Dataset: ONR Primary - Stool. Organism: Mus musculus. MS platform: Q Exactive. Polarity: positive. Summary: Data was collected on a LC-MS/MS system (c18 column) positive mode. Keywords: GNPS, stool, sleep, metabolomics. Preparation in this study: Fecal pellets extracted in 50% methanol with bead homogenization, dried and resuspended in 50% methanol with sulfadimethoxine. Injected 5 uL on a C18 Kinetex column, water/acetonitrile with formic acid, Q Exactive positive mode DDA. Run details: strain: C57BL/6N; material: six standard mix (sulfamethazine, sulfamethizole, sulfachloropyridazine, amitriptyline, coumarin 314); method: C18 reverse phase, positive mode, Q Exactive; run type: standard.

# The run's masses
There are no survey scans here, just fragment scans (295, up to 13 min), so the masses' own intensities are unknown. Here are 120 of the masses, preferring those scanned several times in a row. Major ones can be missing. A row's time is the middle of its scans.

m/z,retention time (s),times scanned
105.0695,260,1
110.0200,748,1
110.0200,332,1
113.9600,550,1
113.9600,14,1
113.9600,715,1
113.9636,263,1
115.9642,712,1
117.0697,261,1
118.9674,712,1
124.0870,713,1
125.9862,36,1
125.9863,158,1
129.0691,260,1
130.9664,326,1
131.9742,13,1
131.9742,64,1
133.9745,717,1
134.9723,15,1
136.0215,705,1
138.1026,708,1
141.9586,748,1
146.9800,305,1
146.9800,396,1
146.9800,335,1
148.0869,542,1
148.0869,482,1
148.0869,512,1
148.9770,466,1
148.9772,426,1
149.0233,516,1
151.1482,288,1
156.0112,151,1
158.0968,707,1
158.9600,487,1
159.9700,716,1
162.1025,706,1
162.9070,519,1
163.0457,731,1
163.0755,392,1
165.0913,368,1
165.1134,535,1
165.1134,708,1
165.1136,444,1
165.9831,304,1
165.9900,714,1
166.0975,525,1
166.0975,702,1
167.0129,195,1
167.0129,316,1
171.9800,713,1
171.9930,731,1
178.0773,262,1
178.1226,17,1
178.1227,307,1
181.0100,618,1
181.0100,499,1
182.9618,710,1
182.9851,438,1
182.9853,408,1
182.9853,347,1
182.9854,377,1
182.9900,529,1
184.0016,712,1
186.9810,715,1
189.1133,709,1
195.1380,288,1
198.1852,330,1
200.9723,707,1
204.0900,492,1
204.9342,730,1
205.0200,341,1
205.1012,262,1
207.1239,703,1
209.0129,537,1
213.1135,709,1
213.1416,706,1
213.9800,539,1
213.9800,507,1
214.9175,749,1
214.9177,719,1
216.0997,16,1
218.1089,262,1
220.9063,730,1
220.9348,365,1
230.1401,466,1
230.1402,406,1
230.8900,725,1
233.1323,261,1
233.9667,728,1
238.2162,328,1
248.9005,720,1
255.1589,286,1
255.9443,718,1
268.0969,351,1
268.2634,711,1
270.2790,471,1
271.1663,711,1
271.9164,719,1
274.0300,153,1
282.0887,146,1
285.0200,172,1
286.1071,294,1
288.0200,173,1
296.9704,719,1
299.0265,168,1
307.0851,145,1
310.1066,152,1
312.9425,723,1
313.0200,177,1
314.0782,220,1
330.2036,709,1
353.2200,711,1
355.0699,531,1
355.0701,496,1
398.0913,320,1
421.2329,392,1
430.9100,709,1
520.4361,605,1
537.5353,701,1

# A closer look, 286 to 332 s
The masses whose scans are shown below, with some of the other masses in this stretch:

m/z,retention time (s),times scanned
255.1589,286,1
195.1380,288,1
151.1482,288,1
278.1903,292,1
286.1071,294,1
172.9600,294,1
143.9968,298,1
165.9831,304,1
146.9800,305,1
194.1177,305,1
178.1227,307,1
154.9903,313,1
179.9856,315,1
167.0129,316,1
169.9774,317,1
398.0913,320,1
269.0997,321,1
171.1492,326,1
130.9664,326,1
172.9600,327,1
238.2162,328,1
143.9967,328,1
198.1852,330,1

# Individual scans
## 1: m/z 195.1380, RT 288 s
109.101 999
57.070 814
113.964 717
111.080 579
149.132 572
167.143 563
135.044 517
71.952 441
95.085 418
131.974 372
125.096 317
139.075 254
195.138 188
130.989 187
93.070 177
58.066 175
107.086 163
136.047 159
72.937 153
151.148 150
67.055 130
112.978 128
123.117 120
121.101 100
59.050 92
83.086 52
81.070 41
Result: Ion C12H19O2+, likely [M+H]+ of C12H18O2; structure open. Confidence 0.73.
Peaks:
57.070 = C4H9+ loss of C8H10O2
59.050 = C3H7O+ loss of C9H12O
67.055 = C5H7+ loss of C7H12O2
81.070 = C6H9+ loss of C6H10O2
83.086 = C6H11+ loss of C6H8O2
93.070 = C7H9+ loss of C5H10O2
95.085 = C7H11+ loss of C5H8O2
107.086 = C8H11+ loss of C4H8O2
109.101 = C8H13+ loss of C4H6O2
111.080 = C7H11O+ loss of C5H8O
121.101 = C9H13+ loss of C3H6O2
123.117 = C9H15+ loss of C3H4O2
125.096 = C8H13O+ loss of C4H6O
139.075 = C8H11O2+ loss of C4H8
149.132 = C11H17+ loss of CH2O2
151.148 = C11H19+ loss of CO2
167.143 = C11H19O+ loss of CO
195.138 = C12H19O2+ precursor

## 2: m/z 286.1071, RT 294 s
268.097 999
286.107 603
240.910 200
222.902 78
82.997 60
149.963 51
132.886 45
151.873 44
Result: Ion C16H16NO4+, likely [M+H]+ of C16H15NO4; structure open. This scan alone may not settle the call. Confidence 0.72.
Possible structures for C16H15NO4 [M+H]+ (probability):
Coumarin 343, O=C(O)c1cc2cc3c4c(c2oc1=O)CCCN4CCC3, p=35%
something else, p=65%
Peaks:
268.097 = C16H14NO3+ loss of H2O
286.107 = C16H16NO4+ precursor

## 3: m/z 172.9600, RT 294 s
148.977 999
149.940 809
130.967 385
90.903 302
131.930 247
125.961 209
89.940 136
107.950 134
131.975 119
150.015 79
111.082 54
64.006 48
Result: Reads as inorganic or metal-containing ion. Confidence 0.80.

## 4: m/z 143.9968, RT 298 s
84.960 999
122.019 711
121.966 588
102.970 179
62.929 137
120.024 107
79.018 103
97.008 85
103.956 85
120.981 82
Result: Reads as inorganic or metal-containing ion. This scan alone may not settle the call. Confidence 0.78.

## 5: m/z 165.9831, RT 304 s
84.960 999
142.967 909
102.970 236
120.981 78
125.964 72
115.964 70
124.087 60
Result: Reads as inorganic or metal-containing ion. Confidence 0.80.

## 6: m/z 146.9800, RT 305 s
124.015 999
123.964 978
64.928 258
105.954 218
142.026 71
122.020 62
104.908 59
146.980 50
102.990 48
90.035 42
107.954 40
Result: Reads as inorganic or metal-containing ion. This scan alone may not settle the call. Confidence 0.76.

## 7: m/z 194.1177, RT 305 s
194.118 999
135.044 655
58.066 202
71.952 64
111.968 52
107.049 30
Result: [M]+ of C11H16NO2; best candidate, uncertain: (4-carboxyphenyl)methyl-trimethylazanium, C[N+](C)(C)Cc1ccc(C(=O)O)cc1. Confidence 0.58.
Possible structures for C11H16NO2 [M]+ (probability):
(4-carboxyphenyl)methyl-trimethylazanium, C[N+](C)(C)Cc1ccc(C(=O)O)cc1, p=58%
(3-carboxyphenyl)methyl-trimethylazanium, C[N+](C)(C)Cc1cccc(C(=O)O)c1, p=6%
something else, p=36%
Peaks:
58.066 = C3H8N+ loss of C8H8O2
107.049 = C7H7O+ loss of C4H9NO
135.044 = C8H7O2+ loss of C3H9N
194.118 = C11H16NO2+ precursor

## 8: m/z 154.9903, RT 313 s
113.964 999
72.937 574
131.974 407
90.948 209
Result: Reads as inorganic or metal-containing ion. Confidence 0.80.

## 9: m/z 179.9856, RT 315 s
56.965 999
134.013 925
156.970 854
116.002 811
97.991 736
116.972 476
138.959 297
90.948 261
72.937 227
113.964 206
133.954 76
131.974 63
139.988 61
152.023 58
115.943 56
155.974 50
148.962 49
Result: Reads as inorganic or metal-containing ion. Confidence 0.80.

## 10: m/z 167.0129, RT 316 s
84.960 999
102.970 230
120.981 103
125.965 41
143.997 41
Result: Reads as inorganic or metal-containing ion. Confidence 0.80.

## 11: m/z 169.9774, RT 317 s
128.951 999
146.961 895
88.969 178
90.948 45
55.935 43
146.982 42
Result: Reads as inorganic or metal-containing ion. Confidence 0.80.

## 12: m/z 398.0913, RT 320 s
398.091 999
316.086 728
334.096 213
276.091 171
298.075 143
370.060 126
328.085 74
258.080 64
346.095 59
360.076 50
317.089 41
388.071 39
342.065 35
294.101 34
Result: Precursor loses C2H4 to 370.060. Candidate ion formulas, none certain: C17H20NO8S+, score 0.26. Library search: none.

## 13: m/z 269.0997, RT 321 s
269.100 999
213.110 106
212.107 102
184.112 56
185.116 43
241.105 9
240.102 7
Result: Tentative composition C16H14NO3+. The selected precursor is its M+1 isotope peak. Confidence 0.59.

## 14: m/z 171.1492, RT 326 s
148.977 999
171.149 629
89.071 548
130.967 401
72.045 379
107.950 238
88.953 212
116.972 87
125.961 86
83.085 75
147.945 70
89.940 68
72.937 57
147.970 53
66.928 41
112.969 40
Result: Tentative composition C9H19N2O+. Much of the strong signal is not assigned to this ion.

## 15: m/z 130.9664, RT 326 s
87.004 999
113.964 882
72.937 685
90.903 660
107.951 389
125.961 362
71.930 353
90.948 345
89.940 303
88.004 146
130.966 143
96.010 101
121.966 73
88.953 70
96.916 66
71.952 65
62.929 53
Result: Reads as inorganic or metal-containing ion. Confidence 0.80.

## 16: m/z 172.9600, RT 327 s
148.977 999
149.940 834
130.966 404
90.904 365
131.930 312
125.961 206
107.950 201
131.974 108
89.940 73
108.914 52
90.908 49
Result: Reads as inorganic or metal-containing ion. Confidence 0.80.

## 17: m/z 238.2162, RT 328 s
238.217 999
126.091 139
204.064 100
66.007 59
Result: Tentative composition C15H28NO+.

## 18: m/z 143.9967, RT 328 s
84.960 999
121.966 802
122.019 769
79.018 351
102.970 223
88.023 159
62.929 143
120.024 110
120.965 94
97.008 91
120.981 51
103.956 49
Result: Reads as inorganic or metal-containing ion. This scan alone may not settle the call. Confidence 0.78.

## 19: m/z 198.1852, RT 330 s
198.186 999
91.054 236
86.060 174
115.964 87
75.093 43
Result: Ion C12H24NO+, likely [M+H]+ of C12H23NO; structure open. Confidence 0.84.
Possible structures for C12H23NO [M+H]+ (probability):
4-(2,2,3-trimethylcyclopentyl)butanamide, CC1CCC(CCCC(N)=O)C1(C)C, p=12%
N-Octyl-2-pyrrolidone, CCCCCCCCN1CCCC1=O, p=5%
something else, p=83%
Peaks:
86.060 = C4H8NO+ loss of C8H16
91.054 = C7H7+
198.186 = C12H24NO+ precursor

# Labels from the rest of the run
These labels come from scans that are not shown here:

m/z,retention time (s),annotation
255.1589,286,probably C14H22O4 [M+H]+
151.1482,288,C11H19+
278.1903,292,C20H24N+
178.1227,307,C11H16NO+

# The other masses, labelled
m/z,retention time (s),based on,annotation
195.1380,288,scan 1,probably C12H18O2 [M+H]+
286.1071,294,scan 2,probably C16H15NO4 [M+H]+
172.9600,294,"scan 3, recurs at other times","probably an inorganic or metal-containing ion (perhaps background, or a peak's tail)"
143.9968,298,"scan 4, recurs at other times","probably an inorganic or metal-containing ion (perhaps background, or a peak's tail)"
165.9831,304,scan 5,probably an inorganic or metal-containing ion
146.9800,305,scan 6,probably an inorganic or metal-containing ion
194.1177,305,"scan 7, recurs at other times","tentatively (4-carboxyphenyl)methyl-trimethylazanium, C11H16NO2 [M]+, usually a lab contaminant (perhaps background, or a peak's tail)"
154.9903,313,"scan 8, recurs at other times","probably an inorganic or metal-containing ion (perhaps background, or a peak's tail)"
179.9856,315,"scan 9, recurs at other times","probably an inorganic or metal-containing ion (perhaps background, or a peak's tail)"
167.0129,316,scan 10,probably an inorganic or metal-containing ion
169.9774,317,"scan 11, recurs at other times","probably an inorganic or metal-containing ion (perhaps background, or a peak's tail)"
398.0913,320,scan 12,unassigned
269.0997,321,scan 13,perhaps an isotope peak of C16H14NO3+
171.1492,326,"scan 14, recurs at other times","tentatively C9H19N2O+ (the spectrum may be mixed) (perhaps background, or a peak's tail)"
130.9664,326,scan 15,probably an inorganic or metal-containing ion
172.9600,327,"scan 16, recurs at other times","probably an inorganic or metal-containing ion (perhaps background, or a peak's tail)"
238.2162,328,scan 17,tentatively C15H28NO+
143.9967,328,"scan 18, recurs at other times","probably an inorganic or metal-containing ion (perhaps background, or a peak's tail)"
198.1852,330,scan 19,probably C12H23NO [M+H]+